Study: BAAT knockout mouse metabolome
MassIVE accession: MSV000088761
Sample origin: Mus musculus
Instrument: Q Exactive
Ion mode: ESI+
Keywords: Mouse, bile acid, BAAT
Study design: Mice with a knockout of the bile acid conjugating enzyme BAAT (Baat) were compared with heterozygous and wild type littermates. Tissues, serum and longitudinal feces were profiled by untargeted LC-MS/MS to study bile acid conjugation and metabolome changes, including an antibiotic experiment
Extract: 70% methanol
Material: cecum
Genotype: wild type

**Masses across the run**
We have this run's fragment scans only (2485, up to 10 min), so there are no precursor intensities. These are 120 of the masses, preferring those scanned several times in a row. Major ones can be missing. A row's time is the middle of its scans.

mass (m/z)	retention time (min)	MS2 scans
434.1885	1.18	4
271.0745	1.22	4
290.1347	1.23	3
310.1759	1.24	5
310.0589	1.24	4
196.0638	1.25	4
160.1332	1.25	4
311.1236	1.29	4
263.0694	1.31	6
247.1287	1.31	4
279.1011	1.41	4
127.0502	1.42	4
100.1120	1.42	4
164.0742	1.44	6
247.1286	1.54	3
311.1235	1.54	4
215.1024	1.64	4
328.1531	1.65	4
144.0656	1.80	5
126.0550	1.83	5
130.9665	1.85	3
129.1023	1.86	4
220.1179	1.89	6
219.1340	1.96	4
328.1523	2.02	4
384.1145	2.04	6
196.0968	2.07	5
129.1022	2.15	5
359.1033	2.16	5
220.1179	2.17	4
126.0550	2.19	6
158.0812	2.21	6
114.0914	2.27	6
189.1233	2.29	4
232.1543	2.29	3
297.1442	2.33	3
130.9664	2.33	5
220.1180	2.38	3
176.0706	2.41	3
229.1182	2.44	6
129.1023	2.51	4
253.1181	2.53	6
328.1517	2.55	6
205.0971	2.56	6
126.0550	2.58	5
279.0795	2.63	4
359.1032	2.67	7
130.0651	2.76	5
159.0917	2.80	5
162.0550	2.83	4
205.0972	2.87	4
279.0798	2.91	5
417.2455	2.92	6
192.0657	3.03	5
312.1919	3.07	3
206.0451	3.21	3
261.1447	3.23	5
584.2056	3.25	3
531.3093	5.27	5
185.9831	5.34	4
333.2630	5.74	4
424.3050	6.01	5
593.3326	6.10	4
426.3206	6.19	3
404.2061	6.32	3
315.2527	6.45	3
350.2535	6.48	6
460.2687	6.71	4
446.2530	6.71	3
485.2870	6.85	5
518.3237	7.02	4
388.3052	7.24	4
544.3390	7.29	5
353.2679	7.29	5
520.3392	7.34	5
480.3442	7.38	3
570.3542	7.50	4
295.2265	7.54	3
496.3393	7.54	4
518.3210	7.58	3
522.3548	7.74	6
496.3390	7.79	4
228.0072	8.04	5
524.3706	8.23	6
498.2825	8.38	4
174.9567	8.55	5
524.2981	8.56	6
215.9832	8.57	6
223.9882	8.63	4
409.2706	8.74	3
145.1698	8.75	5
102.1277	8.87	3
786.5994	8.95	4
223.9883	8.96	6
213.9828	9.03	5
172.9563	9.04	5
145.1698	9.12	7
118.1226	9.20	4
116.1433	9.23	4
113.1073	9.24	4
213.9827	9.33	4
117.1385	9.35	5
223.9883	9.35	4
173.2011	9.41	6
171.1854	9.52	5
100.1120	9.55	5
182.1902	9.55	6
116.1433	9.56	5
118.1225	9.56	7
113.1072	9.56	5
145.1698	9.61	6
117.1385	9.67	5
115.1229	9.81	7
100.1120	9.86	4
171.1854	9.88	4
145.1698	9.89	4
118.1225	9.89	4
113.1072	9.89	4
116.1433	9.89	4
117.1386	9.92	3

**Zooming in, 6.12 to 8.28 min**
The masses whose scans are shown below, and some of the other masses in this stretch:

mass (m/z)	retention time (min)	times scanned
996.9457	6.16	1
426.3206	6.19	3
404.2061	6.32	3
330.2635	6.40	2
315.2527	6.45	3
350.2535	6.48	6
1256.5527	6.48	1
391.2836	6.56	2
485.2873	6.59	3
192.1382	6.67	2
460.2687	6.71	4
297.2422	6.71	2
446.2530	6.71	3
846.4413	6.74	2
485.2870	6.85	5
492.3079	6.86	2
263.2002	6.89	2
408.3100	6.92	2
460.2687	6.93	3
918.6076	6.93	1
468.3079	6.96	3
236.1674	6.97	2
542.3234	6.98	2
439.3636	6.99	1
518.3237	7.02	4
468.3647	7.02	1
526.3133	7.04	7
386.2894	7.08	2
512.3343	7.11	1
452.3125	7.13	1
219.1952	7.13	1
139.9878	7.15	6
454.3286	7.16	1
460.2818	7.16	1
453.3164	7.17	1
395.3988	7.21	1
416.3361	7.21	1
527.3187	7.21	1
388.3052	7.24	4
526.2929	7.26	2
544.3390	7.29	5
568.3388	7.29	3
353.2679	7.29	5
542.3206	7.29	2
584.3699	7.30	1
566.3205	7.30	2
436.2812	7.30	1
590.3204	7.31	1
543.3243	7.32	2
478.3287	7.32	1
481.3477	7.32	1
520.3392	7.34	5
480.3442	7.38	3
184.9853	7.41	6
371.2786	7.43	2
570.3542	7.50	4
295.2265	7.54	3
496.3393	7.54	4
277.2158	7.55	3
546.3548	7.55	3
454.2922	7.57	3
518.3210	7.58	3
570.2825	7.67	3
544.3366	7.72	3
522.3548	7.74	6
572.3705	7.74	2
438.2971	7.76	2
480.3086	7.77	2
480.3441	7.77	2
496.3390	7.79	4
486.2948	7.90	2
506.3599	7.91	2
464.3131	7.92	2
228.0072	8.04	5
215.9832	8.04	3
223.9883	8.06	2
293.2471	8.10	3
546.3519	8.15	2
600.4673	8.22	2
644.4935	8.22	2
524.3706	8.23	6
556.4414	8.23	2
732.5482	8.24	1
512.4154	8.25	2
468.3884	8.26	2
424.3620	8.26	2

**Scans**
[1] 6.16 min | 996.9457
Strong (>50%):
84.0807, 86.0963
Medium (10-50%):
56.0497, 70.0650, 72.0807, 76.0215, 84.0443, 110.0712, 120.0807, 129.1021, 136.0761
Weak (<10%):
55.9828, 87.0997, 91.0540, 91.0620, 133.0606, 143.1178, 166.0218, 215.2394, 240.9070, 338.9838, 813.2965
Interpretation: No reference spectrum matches. Formula: undetermined. Fragments with one fitting formula: 143.1178 C7H15N2O+, 136.0761 C8H10NO+, 129.1021 C6H13N2O+, 120.0807 C8H10N+, 110.0712 C5H8N3+, 91.0540 C7H7+, 86.0963 C5H12N+, 84.0807 C5H10N+, 84.0443 C4H6NO+, 72.0807 C4H10N+, 70.0650 C4H8N+, 56.0497 C3H6N+. Commonly read as 136.0761 (tyrosine immonium), 120.0807 (phenylalanine immonium), 110.0712 (histidine immonium), though other structures fit.

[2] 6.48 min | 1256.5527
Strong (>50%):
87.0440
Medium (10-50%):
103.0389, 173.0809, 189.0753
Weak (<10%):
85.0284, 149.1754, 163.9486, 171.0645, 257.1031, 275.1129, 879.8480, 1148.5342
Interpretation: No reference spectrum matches. Formula: undetermined. Fragments with one fitting formula: 173.0809 C8H13O4+, 103.0389 C4H7O3+, 87.0440 C4H7O2+, 85.0284 C4H5O2+.

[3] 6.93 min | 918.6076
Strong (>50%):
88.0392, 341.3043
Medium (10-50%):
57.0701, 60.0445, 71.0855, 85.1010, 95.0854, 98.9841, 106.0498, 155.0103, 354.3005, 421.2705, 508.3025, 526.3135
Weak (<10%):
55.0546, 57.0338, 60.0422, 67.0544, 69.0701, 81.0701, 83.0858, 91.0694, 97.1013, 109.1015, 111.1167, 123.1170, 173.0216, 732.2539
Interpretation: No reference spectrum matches. Formula: undetermined. Fragments with one fitting formula: 109.1015 C8H13+, 106.0498 C3H8NO3+, 95.0854 C7H11+, 88.0392 C3H6NO2+, 85.1010 C6H13+, 83.0858 C6H11+, 81.0701 C6H9+, 71.0855 C5H11+, 69.0701 C5H9+, 60.0445 C2H6NO+, 57.0701 C4H9+, 57.0338 C3H5O+.

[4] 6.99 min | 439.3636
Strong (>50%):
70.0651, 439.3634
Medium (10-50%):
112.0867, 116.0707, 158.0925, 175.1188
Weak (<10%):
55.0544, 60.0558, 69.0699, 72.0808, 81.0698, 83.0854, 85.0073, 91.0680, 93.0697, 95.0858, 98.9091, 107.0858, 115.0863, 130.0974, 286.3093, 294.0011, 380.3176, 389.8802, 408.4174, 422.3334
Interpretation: A weak lead: FA 18:1 amide of arginine, C24H46N4O3, [M+H]+. Estimated probability 0.51.
Annotated peaks: 439.3634 = C24H47N4O3+ (precursor); 286.3093 = C18H40NO+; 175.1188 = C6H15N4O2+; 158.0925 = C6H12N3O2+; 130.0974 = C5H12N3O+; 116.0707 = C5H10NO2+; 115.0863 = C5H11N2O+; 112.0867 = C5H10N3+; 107.0858 = C8H11+; 95.0858 = C7H11+; 93.0697 = C7H9+; 83.0854 = C6H11+; 81.0698 = C6H9+; 72.0808 = C4H10N+; 70.0651 = C4H8N+; 69.0699 = C5H9+; 55.0544 = C4H7+

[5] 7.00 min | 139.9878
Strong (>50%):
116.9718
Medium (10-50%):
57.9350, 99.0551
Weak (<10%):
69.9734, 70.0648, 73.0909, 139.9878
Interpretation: Likely inorganic or metal-containing ion. A better scan would help confirm this. Estimated probability 0.78.

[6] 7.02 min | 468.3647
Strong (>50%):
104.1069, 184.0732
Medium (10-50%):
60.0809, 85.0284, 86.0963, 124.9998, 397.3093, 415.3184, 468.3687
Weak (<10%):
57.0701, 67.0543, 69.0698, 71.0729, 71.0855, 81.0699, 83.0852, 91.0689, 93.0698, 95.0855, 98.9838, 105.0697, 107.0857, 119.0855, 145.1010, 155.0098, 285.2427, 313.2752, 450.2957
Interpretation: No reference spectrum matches. Formula: undetermined. Fragments with one fitting formula: 104.1069 C5H14NO+, 95.0855 C7H11+, 86.0963 C5H12N+, 85.0284 C4H5O2+, 81.0699 C6H9+, 60.0809 C3H10N+, 57.0701 C4H9+. Commonly read as 104.1069 (choline), 85.0284 (the acylcarnitine marker), though other structures fit.

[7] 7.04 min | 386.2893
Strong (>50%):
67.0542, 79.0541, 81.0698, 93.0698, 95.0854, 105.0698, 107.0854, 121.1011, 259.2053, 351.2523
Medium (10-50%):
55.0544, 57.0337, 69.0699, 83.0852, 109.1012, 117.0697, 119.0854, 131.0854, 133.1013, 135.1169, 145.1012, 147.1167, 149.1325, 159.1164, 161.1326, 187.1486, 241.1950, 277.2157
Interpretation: A weak lead: MG 18:3;O, C21H36O5, [M+NH4]+. Estimated probability 0.56.
Annotated peaks: 351.2523 = C21H35O4+; 277.2157 = C18H29O2+; 259.2053 = C18H27O+; 241.1950 = C18H25+; 187.1486 = C14H19+; 161.1326 = C12H17+; 159.1164 = C12H15+; 149.1325 = C11H17+; 147.1167 = C11H15+; 145.1012 = C11H13+; 135.1169 = C10H15+; 133.1013 = C10H13+; 131.0854 = C10H11+; 121.1011 = C9H13+; 119.0854 = C9H11+; 117.0697 = C9H9+; 109.1012 = C8H13+; 107.0854 = C8H11+; 105.0698 = C8H9+; 95.0854 = C7H11+; 93.0698 = C7H9+; 83.0852 = C6H11+; 81.0698 = C6H9+; 79.0541 = C6H7+; 69.0699 = C5H9+; 67.0542 = C5H7+; 57.0337 = C3H5O+; 55.0544 = C4H7+

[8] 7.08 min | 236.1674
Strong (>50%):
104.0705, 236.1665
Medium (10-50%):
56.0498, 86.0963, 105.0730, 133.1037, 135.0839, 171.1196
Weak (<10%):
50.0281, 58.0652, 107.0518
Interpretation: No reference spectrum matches. Ranked ion formulas (unconfirmed): C11H26NO2S+, score 0.82. The first would be C11H25NO2S as [M+H]+. Assuming C11H26NO2S+: assigned ions: 171.1196 C10H19S+, 135.0839 C6H15OS+, 133.1037 C7H17S+, 107.0518 C4H11OS+, 104.0705 C4H10NO2+, 86.0963 C5H12N+, 58.0652 C3H8N+, 56.0498 C3H6N+.

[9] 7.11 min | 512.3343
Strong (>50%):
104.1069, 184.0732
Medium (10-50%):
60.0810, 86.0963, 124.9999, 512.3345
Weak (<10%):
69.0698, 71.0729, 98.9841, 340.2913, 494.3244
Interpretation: A weak lead: LPC 16:0;O, C24H50NO8P, [M+H]+. Estimated probability 0.97.
Annotated peaks: 512.3345 = C24H51NO8P+ (precursor); 494.3244 = C24H49NO7P+; 184.0732 = C5H15NO4P+; 124.9999 = C2H6O4P+; 104.1069 = C5H14NO+; 86.0963 = C5H12N+; 60.0810 = C3H10N+

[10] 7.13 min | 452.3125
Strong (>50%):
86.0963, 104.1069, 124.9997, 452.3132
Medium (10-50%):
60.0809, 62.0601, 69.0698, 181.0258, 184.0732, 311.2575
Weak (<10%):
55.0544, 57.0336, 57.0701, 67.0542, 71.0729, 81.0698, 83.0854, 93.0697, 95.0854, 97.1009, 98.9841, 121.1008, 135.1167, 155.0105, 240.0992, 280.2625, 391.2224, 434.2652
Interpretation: Ion C22H47NO6P+, likely [M+H]+ of C22H46NO6P; structure open. Estimated probability 0.97. Class: Glycerophospholipids.
Annotated peaks: 452.3132 = C22H47NO6P+ (precursor); 311.2575 = C19H35O3+; 240.0992 = C8H19NO5P+; 184.0732 = C5H15NO4P+; 181.0258 = C5H10O5P+; 124.9997 = C2H6O4P+; 104.1069 = C5H14NO+; 98.9841 = H4O4P+; 86.0963 = C5H12N+; 83.0854 = C6H11+; 81.0698 = C6H9+; 69.0698 = C5H9+; 67.0542 = C5H7+; 62.0601 = C2H8NO+; 60.0809 = C3H10N+; 57.0336 = C3H5O+; 55.0544 = C4H7+

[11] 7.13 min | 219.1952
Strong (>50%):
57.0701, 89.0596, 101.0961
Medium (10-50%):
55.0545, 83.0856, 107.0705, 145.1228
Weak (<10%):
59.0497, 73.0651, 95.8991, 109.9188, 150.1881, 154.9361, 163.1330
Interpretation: Likely 1-[2-(2-butoxyethoxy)ethoxy]butane, CCCCOCCOCCOCCCC (C12H26O3, [M+H]+). Estimated probability 0.72. Class: Organooxygen compounds.
Ranked candidates for C12H26O3 [M+H]+: 1-[2-(2-butoxyethoxy)ethoxy]butane, CCCCOCCOCCOCCCC: 0.72; not listed: 0.28
Annotated peaks: 163.1330 = C8H19O3+ (*OCCOCCOCCCC); 145.1228 = C8H17O2+ (*CCOCCOCCCC); 107.0705 = C4H11O3+; 101.0961 = C6H13O+ (*CCOCCCC); 83.0856 = C6H11+; 73.0651 = C4H9O+ (*OCCCC); 59.0497 = C3H7O+; 57.0701 = C4H9+ (*CCCC); 55.0545 = C4H7+

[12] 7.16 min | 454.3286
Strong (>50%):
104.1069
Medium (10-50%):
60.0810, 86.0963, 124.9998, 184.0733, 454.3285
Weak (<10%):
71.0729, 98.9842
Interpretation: Likely the lipid LPC O-14:0 (C22H48NO6P, [M+H]+). Estimated probability 0.81.
Annotated peaks: 454.3285 = C22H49NO6P+ (precursor); 184.0733 = C5H15NO4P+; 124.9998 = C2H6O4P+; 104.1069 = C5H14NO+; 86.0963 = C5H12N+; 60.0810 = C3H10N+

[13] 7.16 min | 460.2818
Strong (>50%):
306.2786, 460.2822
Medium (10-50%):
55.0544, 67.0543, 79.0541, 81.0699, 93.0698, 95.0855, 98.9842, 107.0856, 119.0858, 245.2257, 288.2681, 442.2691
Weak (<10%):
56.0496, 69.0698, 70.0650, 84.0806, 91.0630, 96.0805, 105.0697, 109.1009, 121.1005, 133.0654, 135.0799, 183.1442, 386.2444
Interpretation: Likely the lipid LPE O-18:4 (C23H42NO6P, [M+H]+). Estimated probability 0.81.
Annotated peaks: 460.2822 = C23H43NO6P+ (precursor); 386.2444 = C20H37NO4P+; 306.2786 = C20H36NO+; 288.2681 = C20H34N+; 245.2257 = C18H29+; 135.0799 = C9H11O+; 133.0654 = C9H9O+; 121.1005 = C9H13+; 119.0858 = C9H11+; 109.1009 = C8H13+; 107.0856 = C8H11+; 105.0697 = C8H9+; 98.9842 = H4O4P+; 96.0805 = C6H10N+; 95.0855 = C7H11+; 93.0698 = C7H9+; 84.0806 = C5H10N+; 81.0699 = C6H9+; 79.0541 = C6H7+; 70.0650 = C4H8N+; 69.0698 = C5H9+; 67.0543 = C5H7+; 56.0496 = C3H6N+; 55.0544 = C4H7+

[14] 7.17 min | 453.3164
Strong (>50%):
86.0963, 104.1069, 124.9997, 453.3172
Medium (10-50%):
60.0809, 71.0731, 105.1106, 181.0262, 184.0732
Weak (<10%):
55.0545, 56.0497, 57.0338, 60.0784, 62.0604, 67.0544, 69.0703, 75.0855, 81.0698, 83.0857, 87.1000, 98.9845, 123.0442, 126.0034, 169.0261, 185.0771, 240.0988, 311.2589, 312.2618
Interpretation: A weak lead: LPC O-14:1, C22H46NO6P, [M+H]+. The selected precursor is its M+1 isotope peak. Estimated probability 0.52.

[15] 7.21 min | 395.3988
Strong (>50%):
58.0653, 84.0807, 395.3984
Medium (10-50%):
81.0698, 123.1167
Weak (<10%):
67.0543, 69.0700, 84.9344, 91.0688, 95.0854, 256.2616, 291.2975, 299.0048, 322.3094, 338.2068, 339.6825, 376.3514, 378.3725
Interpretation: [M+H]+ of C25H50N2O; probably N-(2,2,6,6-tetramethylpiperidin-4-yl)hexadecanamide, CCCCCCCCCCCCCCCC(=O)NC1CC(C)(C)NC(C)(C)C1 or a near isomer. Estimated probability 0.71. Class: Fatty Acyls.
Annotated peaks: 395.3984 = C25H51N2O+ (precursor); 378.3725 = C25H48NO+; 322.3094 = C21H40NO+; 123.1167 = C9H15+; 84.0807 = C5H10N+; 81.0698 = C6H9+; 58.0653 = C3H8N+

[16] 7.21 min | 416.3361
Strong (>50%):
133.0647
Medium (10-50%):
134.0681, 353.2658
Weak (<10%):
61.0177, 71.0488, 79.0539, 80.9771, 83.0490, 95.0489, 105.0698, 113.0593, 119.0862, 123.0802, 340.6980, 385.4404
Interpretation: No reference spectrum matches. Formula: undetermined. Fragments with one fitting formula: 105.0698 C8H9+, 95.0489 C6H7O+, 83.0490 C5H7O+.

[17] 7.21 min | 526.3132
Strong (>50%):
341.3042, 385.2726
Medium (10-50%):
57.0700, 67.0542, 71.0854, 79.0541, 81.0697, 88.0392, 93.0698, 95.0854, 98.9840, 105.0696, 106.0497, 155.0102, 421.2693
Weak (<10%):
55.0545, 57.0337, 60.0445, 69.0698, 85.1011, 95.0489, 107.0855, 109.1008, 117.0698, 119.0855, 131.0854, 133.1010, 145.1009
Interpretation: A weak lead: LPS 18:0, C24H48NO9P, [M+H]+. Estimated probability 0.68.
Annotated peaks: 421.2693 = C21H42O6P+; 385.2726 = C18H42O6P+; 341.3042 = C21H41O3+; 155.0102 = C3H8O5P+; 145.1009 = C11H13+; 133.1010 = C10H13+; 131.0854 = C10H11+; 119.0855 = C9H11+; 117.0698 = C9H9+; 109.1008 = C8H13+; 107.0855 = C8H11+; 106.0497 = C3H8NO3+; 105.0696 = C8H9+; 98.9840 = H4O4P+; 95.0854 = C7H11+; 95.0489 = C6H7O+; 93.0698 = C7H9+; 88.0392 = C3H6NO2+; 85.1011 = C6H13+; 81.0697 = C6H9+; 79.0541 = C6H7+; 71.0854 = C5H11+; 69.0698 = C5H9+; 67.0542 = C5H7+; 60.0445 = C2H6NO+; 57.0700 = C4H9+; 57.0337 = C3H5O+; 55.0545 = C4H7+

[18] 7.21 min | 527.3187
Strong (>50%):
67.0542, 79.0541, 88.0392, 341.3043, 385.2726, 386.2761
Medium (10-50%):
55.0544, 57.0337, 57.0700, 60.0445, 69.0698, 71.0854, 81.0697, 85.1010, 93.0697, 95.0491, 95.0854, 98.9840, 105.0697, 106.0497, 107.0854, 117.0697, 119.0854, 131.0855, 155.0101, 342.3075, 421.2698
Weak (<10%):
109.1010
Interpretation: Ion formula probably C24H49NO9P+. The selected precursor is its M+1 isotope peak. Estimated probability 0.53.

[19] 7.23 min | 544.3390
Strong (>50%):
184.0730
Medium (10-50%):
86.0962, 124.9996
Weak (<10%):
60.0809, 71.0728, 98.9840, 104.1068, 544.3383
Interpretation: Lipid: LPC 20:4 (C28H50NO7P, [M+H]+).
Annotated peaks: 544.3383 = C28H51NO7P+ (precursor); 184.0730 = C5H15NO4P+; 124.9996 = C2H6O4P+; 104.1068 = C5H14NO+; 86.0962 = C5H12N+; 60.0809 = C3H10N+

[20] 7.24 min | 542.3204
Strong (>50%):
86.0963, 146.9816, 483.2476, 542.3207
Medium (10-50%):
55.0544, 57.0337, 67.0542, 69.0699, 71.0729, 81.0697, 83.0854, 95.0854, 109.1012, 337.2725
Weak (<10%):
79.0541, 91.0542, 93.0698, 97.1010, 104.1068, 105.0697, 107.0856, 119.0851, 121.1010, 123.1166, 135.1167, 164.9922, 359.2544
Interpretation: Likely the lipid LPC 18:2 (C26H50NO7P, [M+Na]+). Estimated probability 0.85.
Annotated peaks: 542.3207 = C26H50NNaO7P+ (precursor); 483.2476 = C23H41NaO7P+; 359.2544 = C21H36NaO3+; 337.2725 = C21H37O3+; 146.9816 = C2H5NaO4P+; 123.1166 = C9H15+; 121.1010 = C9H13+; 109.1012 = C8H13+; 107.0856 = C8H11+; 105.0697 = C8H9+; 97.1010 = C7H13+; 95.0854 = C7H11+; 93.0698 = C7H9+; 91.0542 = C7H7+; 86.0963 = C5H12N+; 83.0854 = C6H11+; 81.0697 = C6H9+; 79.0541 = C6H7+; 69.0699 = C5H9+; 67.0542 = C5H7+; 57.0337 = C3H5O+; 55.0544 = C4H7+

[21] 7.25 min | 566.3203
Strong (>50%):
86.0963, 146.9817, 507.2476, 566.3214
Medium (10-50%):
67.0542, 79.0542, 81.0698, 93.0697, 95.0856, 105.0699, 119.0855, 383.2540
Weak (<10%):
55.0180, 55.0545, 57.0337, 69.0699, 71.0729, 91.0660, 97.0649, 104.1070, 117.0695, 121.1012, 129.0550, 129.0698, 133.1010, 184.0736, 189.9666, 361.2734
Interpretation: Appears at about the same time as scan 19, and the two masses fit one molecule, C28H50NO7P, as [M+H]+ there and [M+Na]+ here. So this ion is probably C28H50NNaO7P+.
Annotated peaks: 566.3214 = C28H50NNaO7P+ (precursor); 507.2476 = C25H41NaO7P+; 361.2734 = C23H37O3+; 146.9817 = C2H5NaO4P+; 133.1010 = C10H13+; 129.0550 = C6H9O3+; 119.0855 = C9H11+; 117.0695 = C9H9+; 105.0699 = C8H9+; 104.1070 = C5H14NO+; 97.0649 = C6H9O+; 95.0856 = C7H11+; 93.0697 = C7H9+; 86.0963 = C5H12N+; 81.0698 = C6H9+; 79.0542 = C6H7+; 69.0699 = C5H9+; 67.0542 = C5H7+; 57.0337 = C3H5O+; 55.0545 = C4H7+

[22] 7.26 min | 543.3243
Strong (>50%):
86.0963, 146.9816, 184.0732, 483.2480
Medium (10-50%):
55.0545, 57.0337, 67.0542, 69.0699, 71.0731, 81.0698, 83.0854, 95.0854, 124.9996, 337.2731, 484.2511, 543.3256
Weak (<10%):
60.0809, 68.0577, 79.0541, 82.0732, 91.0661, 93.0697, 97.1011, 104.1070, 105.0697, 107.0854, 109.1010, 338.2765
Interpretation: A weak lead: LPC 18:2, C26H50NO7P, [M+Na]+. The selected precursor is its M+1 isotope peak. Estimated probability 0.53.

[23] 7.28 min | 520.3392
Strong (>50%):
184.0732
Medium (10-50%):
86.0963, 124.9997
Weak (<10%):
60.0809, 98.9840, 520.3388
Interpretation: Comes out with scan 20, and together they fit one molecule, C26H50NO7P, as [M+Na]+ there and [M+H]+ here. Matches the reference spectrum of LPC 18:2: C26H50NO7P, ion [M+H]+. Double-bond position and branching are not determined.
Annotated peaks: 520.3388 = C26H51NO7P+ (precursor); 184.0732 = C5H15NO4P+; 124.9997 = C2H6O4P+; 98.9840 = H4O4P+; 86.0963 = C5H12N+

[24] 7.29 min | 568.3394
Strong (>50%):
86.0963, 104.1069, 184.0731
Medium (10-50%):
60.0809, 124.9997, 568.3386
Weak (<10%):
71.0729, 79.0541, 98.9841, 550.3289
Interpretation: Lipid: LPC 22:6 (C30H50NO7P, [M+H]+).
Annotated peaks: 568.3386 = C30H51NO7P+ (precursor); 550.3289 = C30H49NO6P+; 184.0731 = C5H15NO4P+; 124.9997 = C2H6O4P+; 104.1069 = C5H14NO+; 98.9841 = H4O4P+; 86.0963 = C5H12N+; 60.0809 = C3H10N+

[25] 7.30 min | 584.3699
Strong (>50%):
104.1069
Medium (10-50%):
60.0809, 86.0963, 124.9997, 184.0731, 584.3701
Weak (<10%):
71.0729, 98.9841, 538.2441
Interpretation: Ion formula probably C31H55NO7P+. Estimated probability 0.78. Class: Glycerophospholipids.
Annotated peaks: 584.3701 = C31H55NO7P+ (precursor); 184.0731 = C5H15NO4P+; 124.9997 = C2H6O4P+; 104.1069 = C5H14NO+; 86.0963 = C5H12N+; 60.0809 = C3H10N+

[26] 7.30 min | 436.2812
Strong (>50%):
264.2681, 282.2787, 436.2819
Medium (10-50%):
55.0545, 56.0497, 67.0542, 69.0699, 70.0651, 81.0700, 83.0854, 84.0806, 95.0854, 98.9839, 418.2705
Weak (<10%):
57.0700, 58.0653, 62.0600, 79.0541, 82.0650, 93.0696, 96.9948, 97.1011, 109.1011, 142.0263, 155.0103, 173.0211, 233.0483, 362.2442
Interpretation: Likely the lipid LPE O-16:2 (C21H42NO6P, [M+H]+). Estimated probability 0.76.
Annotated peaks: 436.2819 = C21H43NO6P+ (precursor); 418.2705 = C21H41NO5P+; 362.2442 = C18H37NO4P+; 282.2787 = C18H36NO+; 264.2681 = C18H34N+; 173.0211 = C3H10O6P+; 155.0103 = C3H8O5P+; 142.0263 = C2H9NO4P+; 109.1011 = C8H13+; 98.9839 = H4O4P+; 97.1011 = C7H13+; 95.0854 = C7H11+; 93.0696 = C7H9+; 84.0806 = C5H10N+; 83.0854 = C6H11+; 82.0650 = C5H8N+; 81.0700 = C6H9+; 79.0541 = C6H7+; 70.0651 = C4H8N+; 69.0699 = C5H9+; 67.0542 = C5H7+; 62.0600 = C2H8NO+; 58.0653 = C3H8N+; 57.0700 = C4H9+; 56.0497 = C3H6N+; 55.0545 = C4H7+

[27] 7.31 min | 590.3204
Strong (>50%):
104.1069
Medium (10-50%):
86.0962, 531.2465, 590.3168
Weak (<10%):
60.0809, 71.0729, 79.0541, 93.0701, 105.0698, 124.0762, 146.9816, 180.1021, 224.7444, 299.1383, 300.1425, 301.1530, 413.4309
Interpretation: Comes out with scan 24, and together they fit one molecule, C30H50NO7P, as [M+H]+ there and [M+Na]+ here. A weak lead: LPC 22:6, C30H50NO7P, [M+Na]+. Estimated probability 0.59.
Annotated peaks: 590.3168 = C30H50NNaO7P+ (precursor); 531.2465 = C27H41NaO7P+; 299.1383 = C13H25NaO4P+; 180.1021 = C10H14NO2+; 146.9816 = C2H5NaO4P+; 104.1069 = C5H14NO+; 86.0962 = C5H12N+; 60.0809 = C3H10N+

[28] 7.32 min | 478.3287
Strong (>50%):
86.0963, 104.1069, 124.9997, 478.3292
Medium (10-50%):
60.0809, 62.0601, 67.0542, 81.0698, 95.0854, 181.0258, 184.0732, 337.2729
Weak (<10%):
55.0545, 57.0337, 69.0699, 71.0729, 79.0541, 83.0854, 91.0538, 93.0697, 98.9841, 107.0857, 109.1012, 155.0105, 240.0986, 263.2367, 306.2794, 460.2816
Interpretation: A weak lead: LPC O-16:2, C24H48NO6P, [M+H]+. Estimated probability 0.50.
Annotated peaks: 478.3292 = C24H49NO6P+ (precursor); 337.2729 = C21H37O3+; 306.2794 = C20H36NO+; 240.0986 = C8H19NO5P+; 184.0732 = C5H15NO4P+; 181.0258 = C5H10O5P+; 124.9997 = C2H6O4P+; 109.1012 = C8H13+; 104.1069 = C5H14NO+; 98.9841 = H4O4P+; 95.0854 = C7H11+; 93.0697 = C7H9+; 86.0963 = C5H12N+; 81.0698 = C6H9+; 69.0699 = C5H9+; 67.0542 = C5H7+; 62.0601 = C2H8NO+; 60.0809 = C3H10N+; 57.0337 = C3H5O+; 55.0545 = C4H7+

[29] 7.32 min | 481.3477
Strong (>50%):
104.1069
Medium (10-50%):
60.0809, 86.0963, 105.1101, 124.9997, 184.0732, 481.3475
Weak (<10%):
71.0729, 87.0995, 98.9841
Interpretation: The ion is C24H51NO6P+. Estimated probability 0.96. Class: Glycerophospholipids. The selected precursor is its M+1 isotope peak.

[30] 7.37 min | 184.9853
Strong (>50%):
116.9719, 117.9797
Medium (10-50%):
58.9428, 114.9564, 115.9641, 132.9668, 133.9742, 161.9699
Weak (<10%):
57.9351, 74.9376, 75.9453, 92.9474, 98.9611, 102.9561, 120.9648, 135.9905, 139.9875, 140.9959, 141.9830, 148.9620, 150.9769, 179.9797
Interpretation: Likely inorganic or metal-containing ion. Estimated probability 0.80.

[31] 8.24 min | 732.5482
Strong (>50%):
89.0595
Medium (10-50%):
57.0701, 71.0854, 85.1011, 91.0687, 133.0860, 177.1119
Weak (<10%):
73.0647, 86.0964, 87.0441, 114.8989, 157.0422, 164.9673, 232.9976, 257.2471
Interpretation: [M+NH4]+ of C36H74O13; a weak lead is CCCCCCCCCCCCOCCOCCOCCOCCOCCOCCOCCOCCOCCOCCOCCOCCO or something close to it. Estimated probability 0.54. Class: Organooxygen compounds.
Annotated peaks: 257.2471 = C16H33O2+; 177.1119 = C8H17O4+; 133.0860 = C6H13O3+; 89.0595 = C4H9O2+; 87.0441 = C4H7O2+; 85.1011 = C6H13+; 73.0647 = C4H9O+; 71.0854 = C5H11+; 57.0701 = C4H9+

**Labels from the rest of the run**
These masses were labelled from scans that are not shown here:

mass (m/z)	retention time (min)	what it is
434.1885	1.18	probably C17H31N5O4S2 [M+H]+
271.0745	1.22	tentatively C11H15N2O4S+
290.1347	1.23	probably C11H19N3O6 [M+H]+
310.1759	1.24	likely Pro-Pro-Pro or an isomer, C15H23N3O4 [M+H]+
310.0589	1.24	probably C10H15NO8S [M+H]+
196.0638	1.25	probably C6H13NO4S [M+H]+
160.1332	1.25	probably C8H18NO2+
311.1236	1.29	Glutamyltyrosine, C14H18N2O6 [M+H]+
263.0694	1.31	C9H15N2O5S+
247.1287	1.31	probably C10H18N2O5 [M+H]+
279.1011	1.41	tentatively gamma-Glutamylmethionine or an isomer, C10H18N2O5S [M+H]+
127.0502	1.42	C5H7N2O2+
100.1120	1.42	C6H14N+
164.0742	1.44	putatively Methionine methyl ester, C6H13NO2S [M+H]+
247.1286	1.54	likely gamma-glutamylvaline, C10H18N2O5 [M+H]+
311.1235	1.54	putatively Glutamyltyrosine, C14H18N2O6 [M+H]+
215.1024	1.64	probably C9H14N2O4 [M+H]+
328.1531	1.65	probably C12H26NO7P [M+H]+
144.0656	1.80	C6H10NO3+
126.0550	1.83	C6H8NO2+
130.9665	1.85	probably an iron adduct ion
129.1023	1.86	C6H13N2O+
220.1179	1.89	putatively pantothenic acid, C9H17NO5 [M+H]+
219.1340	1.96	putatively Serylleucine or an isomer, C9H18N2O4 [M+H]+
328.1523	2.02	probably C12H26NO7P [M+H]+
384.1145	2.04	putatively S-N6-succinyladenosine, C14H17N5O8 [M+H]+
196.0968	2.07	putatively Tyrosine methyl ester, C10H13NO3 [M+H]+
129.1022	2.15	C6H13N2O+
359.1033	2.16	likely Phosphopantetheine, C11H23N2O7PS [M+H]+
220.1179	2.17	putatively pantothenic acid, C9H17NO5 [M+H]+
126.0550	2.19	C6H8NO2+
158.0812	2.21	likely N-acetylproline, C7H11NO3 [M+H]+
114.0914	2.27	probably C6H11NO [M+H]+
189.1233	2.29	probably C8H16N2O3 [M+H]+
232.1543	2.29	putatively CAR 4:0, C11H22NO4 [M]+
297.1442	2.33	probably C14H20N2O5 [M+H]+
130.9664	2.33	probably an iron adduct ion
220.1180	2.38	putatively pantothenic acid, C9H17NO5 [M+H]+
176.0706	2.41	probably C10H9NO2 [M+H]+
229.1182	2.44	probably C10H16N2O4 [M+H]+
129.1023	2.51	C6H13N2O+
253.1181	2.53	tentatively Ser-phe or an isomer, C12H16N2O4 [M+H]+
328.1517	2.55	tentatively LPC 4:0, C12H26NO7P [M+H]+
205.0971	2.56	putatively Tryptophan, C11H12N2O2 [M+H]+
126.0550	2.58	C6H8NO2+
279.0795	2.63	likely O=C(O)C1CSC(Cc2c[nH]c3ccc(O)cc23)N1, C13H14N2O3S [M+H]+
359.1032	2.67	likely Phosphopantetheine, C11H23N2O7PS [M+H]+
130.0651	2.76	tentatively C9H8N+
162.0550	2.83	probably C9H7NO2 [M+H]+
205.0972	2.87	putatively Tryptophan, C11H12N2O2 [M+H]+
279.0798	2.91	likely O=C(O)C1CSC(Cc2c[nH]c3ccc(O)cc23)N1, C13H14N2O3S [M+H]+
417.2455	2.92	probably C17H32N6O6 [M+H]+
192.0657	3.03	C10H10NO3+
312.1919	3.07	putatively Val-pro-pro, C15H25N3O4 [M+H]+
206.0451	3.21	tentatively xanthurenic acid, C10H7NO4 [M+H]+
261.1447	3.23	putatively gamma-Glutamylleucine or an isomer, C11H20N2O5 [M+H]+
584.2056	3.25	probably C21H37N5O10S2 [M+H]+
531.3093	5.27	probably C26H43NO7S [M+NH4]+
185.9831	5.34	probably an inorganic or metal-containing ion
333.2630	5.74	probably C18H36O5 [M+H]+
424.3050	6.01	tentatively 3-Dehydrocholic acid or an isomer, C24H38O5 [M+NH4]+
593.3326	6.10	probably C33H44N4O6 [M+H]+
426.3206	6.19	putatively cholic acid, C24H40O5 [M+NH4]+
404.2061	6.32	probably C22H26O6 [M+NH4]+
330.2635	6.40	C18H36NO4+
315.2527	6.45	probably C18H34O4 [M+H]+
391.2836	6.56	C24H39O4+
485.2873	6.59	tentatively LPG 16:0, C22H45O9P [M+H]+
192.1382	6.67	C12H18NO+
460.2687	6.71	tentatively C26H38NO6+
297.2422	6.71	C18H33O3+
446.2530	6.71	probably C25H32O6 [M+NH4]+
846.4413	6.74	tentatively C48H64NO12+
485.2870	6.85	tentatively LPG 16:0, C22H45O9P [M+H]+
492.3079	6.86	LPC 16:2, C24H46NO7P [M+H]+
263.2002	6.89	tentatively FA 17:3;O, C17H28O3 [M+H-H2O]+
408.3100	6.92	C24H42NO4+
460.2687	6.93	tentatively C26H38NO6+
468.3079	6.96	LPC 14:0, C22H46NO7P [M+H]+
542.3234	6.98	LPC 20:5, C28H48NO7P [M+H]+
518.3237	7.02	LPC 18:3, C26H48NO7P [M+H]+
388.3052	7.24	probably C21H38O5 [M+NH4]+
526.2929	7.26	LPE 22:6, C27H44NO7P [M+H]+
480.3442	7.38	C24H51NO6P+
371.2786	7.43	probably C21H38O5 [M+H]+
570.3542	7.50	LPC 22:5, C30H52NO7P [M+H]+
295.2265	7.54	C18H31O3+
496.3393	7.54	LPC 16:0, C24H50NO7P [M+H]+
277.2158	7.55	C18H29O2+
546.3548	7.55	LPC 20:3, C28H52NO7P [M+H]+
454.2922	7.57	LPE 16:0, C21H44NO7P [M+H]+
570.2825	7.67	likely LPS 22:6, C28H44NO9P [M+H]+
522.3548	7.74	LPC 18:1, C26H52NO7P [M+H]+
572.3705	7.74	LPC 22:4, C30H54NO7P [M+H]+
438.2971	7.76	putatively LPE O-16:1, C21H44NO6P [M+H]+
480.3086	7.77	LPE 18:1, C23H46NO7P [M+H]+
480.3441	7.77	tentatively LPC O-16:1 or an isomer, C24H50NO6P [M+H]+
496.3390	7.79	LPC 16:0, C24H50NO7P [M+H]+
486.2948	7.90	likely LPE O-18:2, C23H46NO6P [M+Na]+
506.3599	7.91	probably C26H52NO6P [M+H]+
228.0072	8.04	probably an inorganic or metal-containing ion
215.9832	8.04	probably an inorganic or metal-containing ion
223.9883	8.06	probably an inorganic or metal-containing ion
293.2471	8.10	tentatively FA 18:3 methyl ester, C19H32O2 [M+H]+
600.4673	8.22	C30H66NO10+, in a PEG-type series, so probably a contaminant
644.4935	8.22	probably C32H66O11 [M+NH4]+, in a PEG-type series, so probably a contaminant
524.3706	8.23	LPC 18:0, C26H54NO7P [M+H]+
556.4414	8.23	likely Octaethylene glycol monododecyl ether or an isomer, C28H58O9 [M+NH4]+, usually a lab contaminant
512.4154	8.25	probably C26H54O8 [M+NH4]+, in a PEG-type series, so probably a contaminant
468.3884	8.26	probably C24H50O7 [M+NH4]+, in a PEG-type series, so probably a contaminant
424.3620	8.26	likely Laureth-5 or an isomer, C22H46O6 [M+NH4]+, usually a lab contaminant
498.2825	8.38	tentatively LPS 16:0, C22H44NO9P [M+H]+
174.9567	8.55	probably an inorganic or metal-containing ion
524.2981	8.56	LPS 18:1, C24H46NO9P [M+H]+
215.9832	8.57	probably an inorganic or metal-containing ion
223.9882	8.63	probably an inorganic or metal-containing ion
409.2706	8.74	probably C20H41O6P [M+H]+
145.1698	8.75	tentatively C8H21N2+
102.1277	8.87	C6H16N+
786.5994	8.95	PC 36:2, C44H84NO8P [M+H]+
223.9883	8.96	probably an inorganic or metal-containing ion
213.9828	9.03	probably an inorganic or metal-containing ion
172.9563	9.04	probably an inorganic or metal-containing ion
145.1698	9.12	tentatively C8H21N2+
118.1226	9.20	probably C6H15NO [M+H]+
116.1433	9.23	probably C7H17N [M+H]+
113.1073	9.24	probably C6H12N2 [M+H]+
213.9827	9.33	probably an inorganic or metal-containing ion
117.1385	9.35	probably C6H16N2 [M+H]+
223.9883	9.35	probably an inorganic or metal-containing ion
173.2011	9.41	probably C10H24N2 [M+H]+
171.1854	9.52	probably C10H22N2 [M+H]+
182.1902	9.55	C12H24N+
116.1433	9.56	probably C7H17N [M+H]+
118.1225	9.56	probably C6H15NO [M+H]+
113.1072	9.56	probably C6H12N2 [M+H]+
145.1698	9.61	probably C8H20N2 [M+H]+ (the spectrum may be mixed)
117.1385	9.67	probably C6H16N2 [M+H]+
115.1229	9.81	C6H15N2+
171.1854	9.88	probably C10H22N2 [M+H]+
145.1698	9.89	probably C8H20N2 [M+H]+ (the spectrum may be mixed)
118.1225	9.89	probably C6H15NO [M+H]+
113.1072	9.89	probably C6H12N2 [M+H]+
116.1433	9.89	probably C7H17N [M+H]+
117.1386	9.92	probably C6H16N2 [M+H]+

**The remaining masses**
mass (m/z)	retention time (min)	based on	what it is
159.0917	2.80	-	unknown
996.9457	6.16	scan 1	unknown
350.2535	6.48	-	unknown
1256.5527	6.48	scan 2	unknown
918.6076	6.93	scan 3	unknown
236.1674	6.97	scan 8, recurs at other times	unknown (perhaps background, or a peak's tail)
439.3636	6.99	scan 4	tentatively FA 18:1 amide of arginine, C24H46N4O3 [M+H]+
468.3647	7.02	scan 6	unknown
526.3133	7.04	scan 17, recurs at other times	tentatively LPS 18:0, C24H48NO9P [M+H]+ (perhaps background, or a peak's tail)
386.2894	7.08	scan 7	tentatively MG 18:3;O, C21H36O5 [M+NH4]+
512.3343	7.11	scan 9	tentatively LPC 16:0;O, C24H50NO8P [M+H]+
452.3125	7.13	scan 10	probably C22H46NO6P [M+H]+
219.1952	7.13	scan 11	likely 1-[2-(2-butoxyethoxy)ethoxy]butane, C12H26O3 [M+H]+, usually a lab contaminant
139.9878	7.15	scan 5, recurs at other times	probably an inorganic or metal-containing ion (perhaps background, or a peak's tail)
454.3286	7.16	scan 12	likely LPC O-14:0, C22H48NO6P [M+H]+
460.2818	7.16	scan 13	likely LPE O-18:4, C23H42NO6P [M+H]+
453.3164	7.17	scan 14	perhaps an isotope peak of C22H47NO6P+
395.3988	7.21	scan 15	likely N-(2,2,6,6-tetramethylpiperidin-4-yl)hexadecanamide or an isomer, C25H50N2O [M+H]+, usually a lab contaminant
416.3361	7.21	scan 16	unknown
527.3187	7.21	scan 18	perhaps an isotope peak of C24H49NO9P+
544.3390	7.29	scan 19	LPC 20:4, C28H50NO7P [M+H]+
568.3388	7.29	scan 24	LPC 22:6, C30H50NO7P [M+H]+
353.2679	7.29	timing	probably [M+H-H2O]+ of the molecule that gives 388.3052 (C21H38O5)
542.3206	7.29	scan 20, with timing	probably [M+Na]+ of the molecule that gives 520.3392 (putatively LPC 18:2)
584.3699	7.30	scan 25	tentatively C31H55NO7P+
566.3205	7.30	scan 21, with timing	probably [M+Na]+ of the molecule that gives 544.3390 (LPC 20:4)
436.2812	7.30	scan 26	likely LPE O-16:2, C21H42NO6P [M+H]+
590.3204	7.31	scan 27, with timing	probably [M+Na]+ of the molecule that gives 568.3388 (LPC 22:6)
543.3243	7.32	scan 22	perhaps an isotope peak of C26H50NNaO7P+
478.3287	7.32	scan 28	tentatively LPC O-16:2, C24H48NO6P [M+H]+
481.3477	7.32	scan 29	perhaps an isotope peak of C24H51NO6P+
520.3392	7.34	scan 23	putatively LPC 18:2, C26H50NO7P [M+H]+
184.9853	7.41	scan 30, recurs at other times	probably an inorganic or metal-containing ion (perhaps background, or a peak's tail)
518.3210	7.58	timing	probably [M+Na]+ of the molecule that gives 496.3393 (LPC 16:0)
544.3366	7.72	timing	probably [M+Na]+ of the molecule that gives 522.3548 (LPC 18:1)
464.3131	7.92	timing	probably [M+H]+ of the molecule that gives 486.2948 (likely LPE O-18:2)
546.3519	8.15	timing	probably [M+Na]+ of the molecule that gives 524.3706 (LPC 18:0)
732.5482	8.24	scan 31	tentatively CCCCCCCCCCCCOCCOCCOCCOCCOCCOCCOCCOCCOCCOCCOCCOCCO or an isomer, C36H74O13 [M+NH4]+, usually a lab contaminant
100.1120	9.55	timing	probably [M+H-H2O]+ of the molecule that gives 118.1225 (C6H15NO)
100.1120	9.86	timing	probably [M+H-NH3]+ of the molecule that gives 117.1386 (C6H16N2)

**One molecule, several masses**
- At 7.24 min, 2 masses probably come from one molecule, C21H38O5: 388.3052 [M+NH4]+ and 353.2679 [M+H-H2O]+.
- At 7.29 min, 2 masses probably come from one molecule, LPC 20:4 (C28H50NO7P): 544.3390 [M+H]+ and 566.3205 [M+Na]+.
- At 7.29 min, 2 masses probably come from one molecule, LPC 22:6 (C30H50NO7P): 568.3388 [M+H]+ and 590.3204 [M+Na]+.
- At 7.34 min, 2 masses probably come from one molecule, putatively LPC 18:2 (C26H50NO7P): 520.3392 [M+H]+ and 542.3206 [M+Na]+.
- At 7.54 min, 2 masses probably come from one molecule, LPC 16:0 (C24H50NO7P): 496.3393 [M+H]+ and 518.3210 [M+Na]+.
- At 7.74 min, 2 masses probably come from one molecule, LPC 18:1 (C26H52NO7P): 522.3548 [M+H]+ and 544.3366 [M+Na]+.
- At 7.90 min, 2 masses probably come from one molecule, likely LPE O-18:2 (C23H46NO6P): 486.2948 [M+Na]+ and 464.3131 [M+H]+.
- At 8.23 min, 2 masses probably come from one molecule, LPC 18:0 (C26H54NO7P): 524.3706 [M+H]+ and 546.3519 [M+Na]+.
- At 9.56 min, 2 masses probably come from one molecule, C6H15NO: 118.1225 [M+H]+ and 100.1120 [M+H-H2O]+.
- At 9.92 min, 2 masses probably come from one molecule, C6H16N2: 117.1386 [M+H]+ and 100.1120 [M+H-NH3]+.